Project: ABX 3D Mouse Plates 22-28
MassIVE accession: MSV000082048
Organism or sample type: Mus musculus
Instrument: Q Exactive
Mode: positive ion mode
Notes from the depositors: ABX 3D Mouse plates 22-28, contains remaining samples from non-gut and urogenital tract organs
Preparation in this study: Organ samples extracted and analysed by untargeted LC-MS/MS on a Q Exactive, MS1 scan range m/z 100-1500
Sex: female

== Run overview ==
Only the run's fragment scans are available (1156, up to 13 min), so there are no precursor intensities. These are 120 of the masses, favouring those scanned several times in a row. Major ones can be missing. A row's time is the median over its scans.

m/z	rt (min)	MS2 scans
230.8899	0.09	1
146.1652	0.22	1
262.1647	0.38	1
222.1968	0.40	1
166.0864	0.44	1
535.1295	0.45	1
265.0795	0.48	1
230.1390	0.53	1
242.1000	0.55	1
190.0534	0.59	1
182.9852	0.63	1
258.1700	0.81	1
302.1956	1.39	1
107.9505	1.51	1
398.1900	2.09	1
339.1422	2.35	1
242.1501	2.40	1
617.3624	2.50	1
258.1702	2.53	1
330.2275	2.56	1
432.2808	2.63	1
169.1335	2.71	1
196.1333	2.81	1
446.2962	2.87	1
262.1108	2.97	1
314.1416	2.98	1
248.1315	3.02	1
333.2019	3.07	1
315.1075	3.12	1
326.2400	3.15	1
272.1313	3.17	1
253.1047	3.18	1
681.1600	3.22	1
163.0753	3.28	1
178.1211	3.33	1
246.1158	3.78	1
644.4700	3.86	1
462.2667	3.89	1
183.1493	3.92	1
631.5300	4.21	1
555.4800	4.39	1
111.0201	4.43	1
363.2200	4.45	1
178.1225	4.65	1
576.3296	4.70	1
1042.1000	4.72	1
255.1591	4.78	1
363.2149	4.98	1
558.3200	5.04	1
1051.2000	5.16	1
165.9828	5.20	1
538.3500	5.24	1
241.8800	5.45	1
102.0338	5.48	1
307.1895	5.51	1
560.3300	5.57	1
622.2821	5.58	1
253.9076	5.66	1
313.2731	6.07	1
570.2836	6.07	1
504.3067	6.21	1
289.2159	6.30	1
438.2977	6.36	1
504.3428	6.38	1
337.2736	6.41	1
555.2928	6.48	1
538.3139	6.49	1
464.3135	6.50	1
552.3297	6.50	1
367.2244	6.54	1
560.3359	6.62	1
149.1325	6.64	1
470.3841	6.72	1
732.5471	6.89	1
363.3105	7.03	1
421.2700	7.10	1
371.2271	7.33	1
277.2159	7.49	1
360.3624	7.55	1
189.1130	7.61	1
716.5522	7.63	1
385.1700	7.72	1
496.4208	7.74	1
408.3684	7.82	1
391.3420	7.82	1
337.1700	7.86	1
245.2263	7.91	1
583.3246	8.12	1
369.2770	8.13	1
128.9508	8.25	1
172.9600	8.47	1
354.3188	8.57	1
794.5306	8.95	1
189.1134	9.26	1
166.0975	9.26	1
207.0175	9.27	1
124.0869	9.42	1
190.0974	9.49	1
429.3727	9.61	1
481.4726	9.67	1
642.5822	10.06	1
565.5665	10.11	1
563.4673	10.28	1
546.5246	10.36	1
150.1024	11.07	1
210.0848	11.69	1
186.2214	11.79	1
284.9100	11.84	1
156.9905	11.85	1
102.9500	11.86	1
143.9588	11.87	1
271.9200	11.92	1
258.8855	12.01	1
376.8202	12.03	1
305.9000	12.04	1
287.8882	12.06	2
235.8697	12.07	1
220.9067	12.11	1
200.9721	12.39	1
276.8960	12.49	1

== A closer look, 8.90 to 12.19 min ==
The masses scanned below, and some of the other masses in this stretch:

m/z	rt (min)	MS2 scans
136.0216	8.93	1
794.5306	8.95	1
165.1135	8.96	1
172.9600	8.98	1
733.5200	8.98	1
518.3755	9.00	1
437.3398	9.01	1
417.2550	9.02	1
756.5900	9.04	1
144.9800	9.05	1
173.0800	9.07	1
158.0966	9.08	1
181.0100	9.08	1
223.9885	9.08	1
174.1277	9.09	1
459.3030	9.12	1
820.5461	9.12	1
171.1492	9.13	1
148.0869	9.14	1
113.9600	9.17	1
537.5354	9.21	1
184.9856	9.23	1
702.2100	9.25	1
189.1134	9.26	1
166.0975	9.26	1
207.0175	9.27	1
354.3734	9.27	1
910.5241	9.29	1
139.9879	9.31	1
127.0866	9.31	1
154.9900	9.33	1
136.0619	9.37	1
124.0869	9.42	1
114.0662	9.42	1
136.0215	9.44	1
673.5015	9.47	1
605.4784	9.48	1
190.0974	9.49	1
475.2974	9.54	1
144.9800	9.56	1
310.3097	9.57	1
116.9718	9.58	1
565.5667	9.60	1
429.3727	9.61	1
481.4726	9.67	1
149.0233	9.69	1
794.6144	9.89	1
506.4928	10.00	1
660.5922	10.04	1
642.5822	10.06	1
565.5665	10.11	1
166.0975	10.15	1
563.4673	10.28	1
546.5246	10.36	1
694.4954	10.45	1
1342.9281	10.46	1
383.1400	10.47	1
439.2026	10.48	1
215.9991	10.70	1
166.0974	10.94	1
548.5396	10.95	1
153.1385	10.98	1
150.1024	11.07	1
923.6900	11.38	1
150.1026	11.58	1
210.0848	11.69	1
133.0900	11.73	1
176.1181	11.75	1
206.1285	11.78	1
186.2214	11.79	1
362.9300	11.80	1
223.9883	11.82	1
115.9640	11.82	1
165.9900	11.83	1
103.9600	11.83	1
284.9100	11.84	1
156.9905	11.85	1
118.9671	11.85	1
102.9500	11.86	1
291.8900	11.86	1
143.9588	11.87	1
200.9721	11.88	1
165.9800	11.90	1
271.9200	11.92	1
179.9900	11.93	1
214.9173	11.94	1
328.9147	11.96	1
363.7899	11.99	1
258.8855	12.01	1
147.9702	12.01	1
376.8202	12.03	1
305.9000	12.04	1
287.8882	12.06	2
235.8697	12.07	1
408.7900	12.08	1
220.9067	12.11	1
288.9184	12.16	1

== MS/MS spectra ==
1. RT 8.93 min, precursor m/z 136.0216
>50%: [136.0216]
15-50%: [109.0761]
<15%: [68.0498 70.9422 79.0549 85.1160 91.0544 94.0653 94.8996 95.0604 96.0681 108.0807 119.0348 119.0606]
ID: Best ion formula, uncertain: C7H6NS+. This spectrum alone may not be enough to confirm it.

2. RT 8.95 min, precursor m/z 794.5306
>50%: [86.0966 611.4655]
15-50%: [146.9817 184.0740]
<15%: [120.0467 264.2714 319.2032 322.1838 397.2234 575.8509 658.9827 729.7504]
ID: C42H78NNaO9P+; most likely C42H78NO9P as [M+Na]+. No structure assigned. Estimated probability 0.83.
Annotated peaks:
  m/z 146.9817 C2H5NaO4P+
  m/z 86.0966 C5H12N+

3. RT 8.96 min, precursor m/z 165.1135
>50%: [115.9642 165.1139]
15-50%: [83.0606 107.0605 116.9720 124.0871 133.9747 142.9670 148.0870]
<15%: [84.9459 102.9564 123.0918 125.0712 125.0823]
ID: Best ion formula, uncertain: C8H13N4+.

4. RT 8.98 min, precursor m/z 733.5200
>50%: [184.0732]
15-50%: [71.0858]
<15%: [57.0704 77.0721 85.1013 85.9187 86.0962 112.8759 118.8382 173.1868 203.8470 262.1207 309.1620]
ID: Small ions: 86.0962 C5H12N+, 85.1013 C6H13+, 71.0858 C5H11+, 57.0704 C4H9+.

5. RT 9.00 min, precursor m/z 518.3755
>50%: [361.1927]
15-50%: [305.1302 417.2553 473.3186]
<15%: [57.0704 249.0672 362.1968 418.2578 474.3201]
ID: Losses from the precursor: C2H7N to 473.3186. Tentative formulas, best first: C31H53NO3P+, score 0.24.

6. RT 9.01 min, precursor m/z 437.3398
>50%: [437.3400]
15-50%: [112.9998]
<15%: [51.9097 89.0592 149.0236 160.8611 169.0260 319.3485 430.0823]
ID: Best ion formula, uncertain: C28H46NaO2+. Another ion of the same compound would help confirm this. Estimated probability 0.74.
Annotated peaks:
  m/z 437.3400 C28H46NaO2+ (precursor)
  m/z 169.0260 C9H6NaO2+

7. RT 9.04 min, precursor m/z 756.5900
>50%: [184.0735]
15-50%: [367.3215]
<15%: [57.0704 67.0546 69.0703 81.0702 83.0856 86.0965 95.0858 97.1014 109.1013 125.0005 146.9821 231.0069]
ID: C43H83NO7P+; most likely C43H82NO7P as [M+H]+. No structure assigned. Estimated probability 0.89. Likely class: Glycerophospholipids. A better scan would help confirm this.
Annotated peaks:
  m/z 367.3215 C23H43O3+
  m/z 184.0735 C5H15NO4P+
  m/z 109.1013 C8H13+
  m/z 95.0858 C7H11+
  m/z 86.0965 C5H12N+
  m/z 83.0856 C6H11+
  m/z 81.0702 C6H9+
  m/z 69.0703 C5H9+

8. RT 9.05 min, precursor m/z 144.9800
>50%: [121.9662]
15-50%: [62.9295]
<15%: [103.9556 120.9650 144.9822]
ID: Likely inorganic or metal-containing ion. A better scan would help confirm this. Estimated probability 0.78.

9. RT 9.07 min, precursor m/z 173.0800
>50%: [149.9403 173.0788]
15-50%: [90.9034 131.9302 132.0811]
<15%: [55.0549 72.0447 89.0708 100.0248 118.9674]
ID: Best ion formula, uncertain: C7H10N4Na+. Another ion of the same compound would help confirm this. Much of the strong signal is not assigned to this ion.

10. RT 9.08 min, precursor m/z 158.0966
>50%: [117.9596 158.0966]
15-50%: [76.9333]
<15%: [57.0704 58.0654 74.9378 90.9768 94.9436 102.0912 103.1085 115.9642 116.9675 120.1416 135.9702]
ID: Likely inorganic or metal-containing ion. Estimated probability 0.80.

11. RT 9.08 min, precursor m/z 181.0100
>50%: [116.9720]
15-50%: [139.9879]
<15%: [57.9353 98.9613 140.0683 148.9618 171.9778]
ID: Likely inorganic or metal-containing ion. Estimated probability 0.80.

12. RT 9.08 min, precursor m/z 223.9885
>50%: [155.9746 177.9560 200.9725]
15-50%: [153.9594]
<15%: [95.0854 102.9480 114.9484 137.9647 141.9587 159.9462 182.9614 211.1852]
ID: Likely inorganic or metal-containing ion. Estimated probability 0.80.

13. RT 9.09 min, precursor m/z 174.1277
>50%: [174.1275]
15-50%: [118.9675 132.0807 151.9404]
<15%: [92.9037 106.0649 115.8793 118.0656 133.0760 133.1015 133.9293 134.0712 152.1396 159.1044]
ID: The ion is C12H16N+. A better scan would help confirm this.

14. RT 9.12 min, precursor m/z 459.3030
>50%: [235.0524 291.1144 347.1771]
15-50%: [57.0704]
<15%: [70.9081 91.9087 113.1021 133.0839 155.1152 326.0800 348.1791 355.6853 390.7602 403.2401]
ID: C28H44O3P+; most likely C28H43O3P as [M+H]+. No structure assigned. Estimated probability 0.89. Likely class: Benzene and substituted derivatives.
Annotated peaks:
  m/z 403.2401 C24H36O3P+ loss of C4H8
  m/z 347.1771 C20H28O3P+ loss of C8H16
  m/z 291.1144 C16H20O3P+ loss of C12H24
  m/z 235.0524 C12H12O3P+
  m/z 57.0704 C4H9+
Chance of each structure for C28H43O3P [M+H]+:
  bis(2,4-ditert-butylphenyl) hydrogen phosphite, CC(C)(C)c1ccc(OP(O)Oc2ccc(C(C)(C)C)cc2C(C)(C)C)c(C(C)(C)C)c1 49%
  bis(3,5-ditert-butylphenyl) hydrogen phosphite, CC(C)(C)c1cc(OP(O)Oc2cc(C(C)(C)C)cc(C(C)(C)C)c2)cc(C(C)(C)C)c1 3%
  bis(3,4-ditert-butylphenyl) hydrogen phosphite, CC(C)(C)c1ccc(OP(O)Oc2ccc(C(C)(C)C)c(C(C)(C)C)c2)cc1C(C)(C)C 3%
  not listed 45%

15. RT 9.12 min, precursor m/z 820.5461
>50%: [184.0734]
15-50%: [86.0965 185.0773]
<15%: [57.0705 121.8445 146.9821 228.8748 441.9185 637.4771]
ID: Probably PC 38:7;O, C46H78NO9P, as [M+H]+. Estimated probability 0.86.
Annotated peaks:
  m/z 184.0734 C5H15NO4P+
  m/z 86.0965 C5H12N+

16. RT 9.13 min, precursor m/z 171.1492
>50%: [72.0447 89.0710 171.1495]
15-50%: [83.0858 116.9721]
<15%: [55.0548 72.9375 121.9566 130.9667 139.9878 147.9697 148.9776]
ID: Tentatively 3-Cyclohexyl-1,1-dimethylurea, CN(C)C(=O)NC1CCCCC1 (C9H18N2O, [M+H]+). Estimated probability 0.59.
Annotated peaks:
  m/z 171.1495 C9H19N2O+ (precursor)
  m/z 89.0710 C3H9N2O+ loss of C6H10
  m/z 83.0858 C6H11+ loss of C3H8N2O
  m/z 72.0447 C3H6NO+ loss of C6H13N
Chance of each structure for C9H18N2O [M+H]+:
  3-Cyclohexyl-1,1-dimethylurea, CN(C)C(=O)NC1CCCCC1 59%
  not listed 41%

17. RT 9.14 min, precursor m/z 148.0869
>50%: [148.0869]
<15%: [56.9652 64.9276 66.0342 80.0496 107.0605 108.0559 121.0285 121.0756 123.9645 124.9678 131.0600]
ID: The ion is C8H10N3+.

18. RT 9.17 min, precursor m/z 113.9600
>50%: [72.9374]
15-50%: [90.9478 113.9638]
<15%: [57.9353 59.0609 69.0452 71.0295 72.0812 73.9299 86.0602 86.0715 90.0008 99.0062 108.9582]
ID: Likely inorganic or metal-containing ion. A better scan would help confirm this. Estimated probability 0.78.

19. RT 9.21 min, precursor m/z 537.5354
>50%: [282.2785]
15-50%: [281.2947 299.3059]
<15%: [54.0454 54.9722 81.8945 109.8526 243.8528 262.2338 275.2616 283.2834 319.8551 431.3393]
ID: Tentatively N-[2-(hexadecanoylamino)ethyl]hexadecanamide, CCCCCCCCCCCCCCCC(=O)NCCNC(=O)CCCCCCCCCCCCCCC or a related isomer (C34H68N2O2, [M+H]+). Estimated probability 0.67. Likely class: Fatty Acyls.
Annotated peaks:
  m/z 299.3059 C18H39N2O+
  m/z 282.2785 C18H36NO+
  m/z 281.2947 C18H37N2+

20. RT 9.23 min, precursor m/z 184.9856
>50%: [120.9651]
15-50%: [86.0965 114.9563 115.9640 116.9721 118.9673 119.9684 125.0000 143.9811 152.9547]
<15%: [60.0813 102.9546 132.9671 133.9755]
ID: Likely inorganic or metal-containing ion. Estimated probability 0.80.

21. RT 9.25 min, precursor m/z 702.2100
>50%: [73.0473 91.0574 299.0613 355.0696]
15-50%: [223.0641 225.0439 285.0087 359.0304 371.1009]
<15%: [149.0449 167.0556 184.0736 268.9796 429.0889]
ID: Likely siloxane background ion. Estimated probability 0.95.

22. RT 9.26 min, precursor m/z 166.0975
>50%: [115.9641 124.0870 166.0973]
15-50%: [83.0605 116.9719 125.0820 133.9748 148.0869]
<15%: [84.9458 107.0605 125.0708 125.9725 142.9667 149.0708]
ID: Best ion formula, uncertain: C8H12N3O+. A better scan would help confirm this.

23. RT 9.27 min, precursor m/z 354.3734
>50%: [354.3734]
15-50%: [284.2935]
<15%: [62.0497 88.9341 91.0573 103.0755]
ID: The ion is C23H48NO+. A better scan would help confirm this.

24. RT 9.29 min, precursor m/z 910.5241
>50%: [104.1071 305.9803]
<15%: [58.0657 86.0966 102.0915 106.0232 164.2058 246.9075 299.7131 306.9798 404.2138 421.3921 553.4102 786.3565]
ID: Small ions: 104.1071 C5H14NO+, 102.0915 C5H12NO+, 86.0966 C5H12N+.

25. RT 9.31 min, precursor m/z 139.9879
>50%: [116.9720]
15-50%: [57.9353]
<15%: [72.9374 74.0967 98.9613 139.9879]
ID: Likely inorganic or metal-containing ion. A better scan would help confirm this. Estimated probability 0.78.

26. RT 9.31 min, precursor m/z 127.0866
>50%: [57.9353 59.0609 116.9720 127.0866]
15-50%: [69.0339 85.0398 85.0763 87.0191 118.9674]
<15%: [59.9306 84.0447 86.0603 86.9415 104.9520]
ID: C6H11N2O+; most likely C6H10N2O as [M+H]+. No structure assigned.

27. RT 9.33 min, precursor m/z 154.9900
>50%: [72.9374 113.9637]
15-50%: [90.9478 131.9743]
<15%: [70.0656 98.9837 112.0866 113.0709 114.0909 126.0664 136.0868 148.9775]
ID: Likely inorganic or metal-containing ion. Estimated probability 0.80.

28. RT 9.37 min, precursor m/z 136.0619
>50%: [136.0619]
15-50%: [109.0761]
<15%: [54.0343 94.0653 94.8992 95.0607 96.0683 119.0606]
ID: The ion is C5H6N5+.

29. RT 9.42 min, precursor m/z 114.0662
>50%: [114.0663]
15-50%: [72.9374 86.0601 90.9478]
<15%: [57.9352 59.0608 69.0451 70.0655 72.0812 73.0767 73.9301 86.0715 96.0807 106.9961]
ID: The ion is C4H8N3O+.

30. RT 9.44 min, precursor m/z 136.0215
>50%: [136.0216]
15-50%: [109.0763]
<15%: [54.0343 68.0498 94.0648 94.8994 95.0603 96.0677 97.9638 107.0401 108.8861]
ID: No annotation.

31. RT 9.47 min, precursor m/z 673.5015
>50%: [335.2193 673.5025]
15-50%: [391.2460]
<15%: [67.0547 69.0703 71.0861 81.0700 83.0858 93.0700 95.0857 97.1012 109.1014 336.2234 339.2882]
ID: C39H70NaO7+; most likely C39H70O7 as [M+Na]+. No structure assigned. A better scan would help confirm this. Estimated probability 0.73.
Annotated peaks:
  m/z 673.5025 C39H70NaO7+ (precursor)
  m/z 391.2460 C21H36NaO5+
  m/z 335.2193 C18H32NaO4+
  m/z 95.0857 C7H11+

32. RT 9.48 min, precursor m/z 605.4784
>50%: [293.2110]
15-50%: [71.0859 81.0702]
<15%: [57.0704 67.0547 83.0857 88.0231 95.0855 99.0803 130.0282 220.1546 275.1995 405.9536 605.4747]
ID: Best ion formula, uncertain: C37H65O6+. Estimated probability 0.85.
Annotated peaks:
  m/z 605.4747 C37H65O6+ (precursor)
  m/z 293.2110 C18H29O3+
  m/z 275.1995 C18H27O2+
  m/z 99.0803 C6H11O+
  m/z 95.0855 C7H11+
  m/z 83.0857 C6H11+
  m/z 81.0702 C6H9+
  m/z 71.0859 C5H11+
  m/z 67.0547 C5H7+
  m/z 57.0704 C4H9+

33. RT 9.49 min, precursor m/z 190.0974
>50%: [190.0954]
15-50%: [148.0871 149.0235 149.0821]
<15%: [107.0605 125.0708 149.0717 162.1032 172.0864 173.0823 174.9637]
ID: Losses from the precursor: H2O to 172.0864, CO to 162.1032, C2H2O to 148.0871. Small ions: 172.0864 C10H10N3+, 149.0821 C7H9N4+, 148.0871 C8H10N3+, 107.0605 C6H7N2+.

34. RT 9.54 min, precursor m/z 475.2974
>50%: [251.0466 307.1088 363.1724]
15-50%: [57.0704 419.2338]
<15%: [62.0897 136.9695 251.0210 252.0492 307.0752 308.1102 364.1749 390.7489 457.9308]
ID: Tentatively bis(2,4-ditert-butylphenyl) hydrogen phosphate, CC(C)(C)c1ccc(OP(=O)(O)Oc2ccc(C(C)(C)C)cc2C(C)(C)C)c(C(C)(C)C)c1 (C28H43O4P, [M+H]+). Estimated probability 0.58.
Annotated peaks:
  m/z 419.2338 C24H36O4P+ loss of C4H8
  m/z 363.1724 C20H28O4P+ loss of C8H16
  m/z 307.1088 C16H20O4P+ loss of C12H24
  m/z 251.0466 C12H12O4P+
  m/z 57.0704 C4H9+
Chance of each structure for C28H43O4P [M+H]+:
  bis(2,4-ditert-butylphenyl) hydrogen phosphate, CC(C)(C)c1ccc(OP(=O)(O)Oc2ccc(C(C)(C)C)cc2C(C)(C)C)c(C(C)(C)C)c1 58%
  not listed 42%

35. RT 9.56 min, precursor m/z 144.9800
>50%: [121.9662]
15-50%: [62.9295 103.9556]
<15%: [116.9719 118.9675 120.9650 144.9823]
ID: Likely inorganic or metal-containing ion. Estimated probability 0.80.

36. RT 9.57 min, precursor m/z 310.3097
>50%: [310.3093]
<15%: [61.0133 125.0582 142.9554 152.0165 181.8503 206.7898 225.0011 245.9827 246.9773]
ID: The ion is C20H40NO+. May be an in-source fragment.

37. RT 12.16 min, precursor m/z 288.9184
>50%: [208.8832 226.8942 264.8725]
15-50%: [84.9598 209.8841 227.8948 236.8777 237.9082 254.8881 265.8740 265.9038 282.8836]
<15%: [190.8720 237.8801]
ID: Likely inorganic or metal-containing ion. Estimated probability 0.80.

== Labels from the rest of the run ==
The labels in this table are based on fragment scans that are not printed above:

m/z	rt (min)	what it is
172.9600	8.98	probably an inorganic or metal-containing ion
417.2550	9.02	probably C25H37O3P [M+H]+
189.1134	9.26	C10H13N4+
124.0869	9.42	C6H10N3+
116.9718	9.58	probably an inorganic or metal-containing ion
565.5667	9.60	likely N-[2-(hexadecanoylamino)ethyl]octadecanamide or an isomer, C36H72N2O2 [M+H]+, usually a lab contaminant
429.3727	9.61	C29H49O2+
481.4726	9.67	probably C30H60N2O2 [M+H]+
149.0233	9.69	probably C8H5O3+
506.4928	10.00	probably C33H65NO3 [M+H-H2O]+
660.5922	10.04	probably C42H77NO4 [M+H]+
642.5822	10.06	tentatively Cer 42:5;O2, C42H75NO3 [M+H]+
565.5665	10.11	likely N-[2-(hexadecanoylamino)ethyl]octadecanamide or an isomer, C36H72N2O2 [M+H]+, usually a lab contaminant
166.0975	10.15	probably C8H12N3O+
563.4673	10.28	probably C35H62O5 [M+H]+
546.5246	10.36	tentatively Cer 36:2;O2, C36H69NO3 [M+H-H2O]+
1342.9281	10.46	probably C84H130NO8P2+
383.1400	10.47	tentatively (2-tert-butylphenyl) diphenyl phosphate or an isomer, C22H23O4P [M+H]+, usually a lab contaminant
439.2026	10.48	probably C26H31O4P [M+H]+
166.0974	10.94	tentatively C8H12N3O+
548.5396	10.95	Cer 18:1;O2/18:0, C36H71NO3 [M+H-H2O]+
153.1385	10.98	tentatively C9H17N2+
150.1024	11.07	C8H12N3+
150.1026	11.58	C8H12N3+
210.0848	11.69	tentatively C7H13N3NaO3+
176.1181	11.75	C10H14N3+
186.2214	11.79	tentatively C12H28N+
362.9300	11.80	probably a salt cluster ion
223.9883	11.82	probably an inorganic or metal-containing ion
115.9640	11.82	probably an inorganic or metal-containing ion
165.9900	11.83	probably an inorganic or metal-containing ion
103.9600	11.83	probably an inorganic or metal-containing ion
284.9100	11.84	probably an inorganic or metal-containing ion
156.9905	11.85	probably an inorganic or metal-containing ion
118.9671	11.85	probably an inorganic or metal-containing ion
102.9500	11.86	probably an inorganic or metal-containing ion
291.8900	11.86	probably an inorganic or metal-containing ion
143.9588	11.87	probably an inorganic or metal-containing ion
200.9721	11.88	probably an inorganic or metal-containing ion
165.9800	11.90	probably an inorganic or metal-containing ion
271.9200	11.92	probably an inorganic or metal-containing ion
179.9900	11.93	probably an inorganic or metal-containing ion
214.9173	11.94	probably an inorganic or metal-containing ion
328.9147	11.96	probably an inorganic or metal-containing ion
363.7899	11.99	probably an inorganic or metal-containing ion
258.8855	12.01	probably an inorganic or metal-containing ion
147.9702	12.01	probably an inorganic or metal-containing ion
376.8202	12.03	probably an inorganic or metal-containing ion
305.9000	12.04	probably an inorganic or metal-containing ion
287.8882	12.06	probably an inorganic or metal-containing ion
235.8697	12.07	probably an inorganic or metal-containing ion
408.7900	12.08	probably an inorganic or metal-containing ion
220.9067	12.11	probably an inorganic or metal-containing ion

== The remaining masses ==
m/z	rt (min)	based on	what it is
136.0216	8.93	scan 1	tentatively C7H6NS+
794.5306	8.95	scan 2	probably C42H78NO9P [M+Na]+
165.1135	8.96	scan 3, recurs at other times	tentatively C8H13N4+ (perhaps background, or a peak's tail)
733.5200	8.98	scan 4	no label
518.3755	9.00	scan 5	no label
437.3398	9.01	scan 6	tentatively C28H46NaO2+
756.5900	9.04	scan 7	probably C43H82NO7P [M+H]+
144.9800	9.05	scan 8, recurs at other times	probably an inorganic or metal-containing ion (perhaps background, or a peak's tail)
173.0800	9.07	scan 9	tentatively C7H10N4Na+ (the spectrum may be mixed)
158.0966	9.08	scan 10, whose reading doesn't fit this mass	no label
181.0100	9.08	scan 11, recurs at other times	probably an inorganic or metal-containing ion (perhaps background, or a peak's tail)
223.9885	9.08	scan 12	probably an inorganic or metal-containing ion
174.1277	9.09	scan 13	probably C12H16N+
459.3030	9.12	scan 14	probably C28H43O3P [M+H]+
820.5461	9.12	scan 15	likely PC 38:7;O, C46H78NO9P [M+H]+
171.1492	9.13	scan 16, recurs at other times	tentatively 3-Cyclohexyl-1,1-dimethylurea, C9H18N2O [M+H]+ (perhaps background, or a peak's tail)
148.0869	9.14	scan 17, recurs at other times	probably C8H10N3+ (perhaps background, or a peak's tail)
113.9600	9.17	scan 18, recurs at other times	probably an inorganic or metal-containing ion (perhaps background, or a peak's tail)
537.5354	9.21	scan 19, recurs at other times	tentatively N-[2-(hexadecanoylamino)ethyl]hexadecanamide or an isomer, C34H68N2O2 [M+H]+, usually a lab contaminant (perhaps background, or a peak's tail)
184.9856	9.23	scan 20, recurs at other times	probably an inorganic or metal-containing ion (perhaps background, or a peak's tail)
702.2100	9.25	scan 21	probably a siloxane background ion
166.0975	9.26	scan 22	tentatively C8H12N3O+
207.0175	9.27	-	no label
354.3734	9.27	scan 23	probably C23H48NO+
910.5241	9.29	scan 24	no label
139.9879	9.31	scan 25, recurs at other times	probably an inorganic or metal-containing ion (perhaps background, or a peak's tail)
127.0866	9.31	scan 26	probably C6H10N2O [M+H]+
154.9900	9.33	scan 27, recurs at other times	probably an inorganic or metal-containing ion (perhaps background, or a peak's tail)
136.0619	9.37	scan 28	probably C5H6N5+
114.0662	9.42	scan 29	probably C4H8N3O+
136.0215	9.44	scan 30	no label
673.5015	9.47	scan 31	probably C39H70O7 [M+Na]+
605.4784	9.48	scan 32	tentatively C37H65O6+
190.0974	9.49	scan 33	no label
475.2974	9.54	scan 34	tentatively bis(2,4-ditert-butylphenyl) hydrogen phosphate, C28H43O4P [M+H]+, usually a lab contaminant
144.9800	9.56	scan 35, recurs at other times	probably an inorganic or metal-containing ion (perhaps background, or a peak's tail)
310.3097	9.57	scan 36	probably C20H40NO+
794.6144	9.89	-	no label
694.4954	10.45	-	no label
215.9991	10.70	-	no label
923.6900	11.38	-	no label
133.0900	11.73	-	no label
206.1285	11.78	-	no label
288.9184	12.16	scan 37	probably an inorganic or metal-containing ion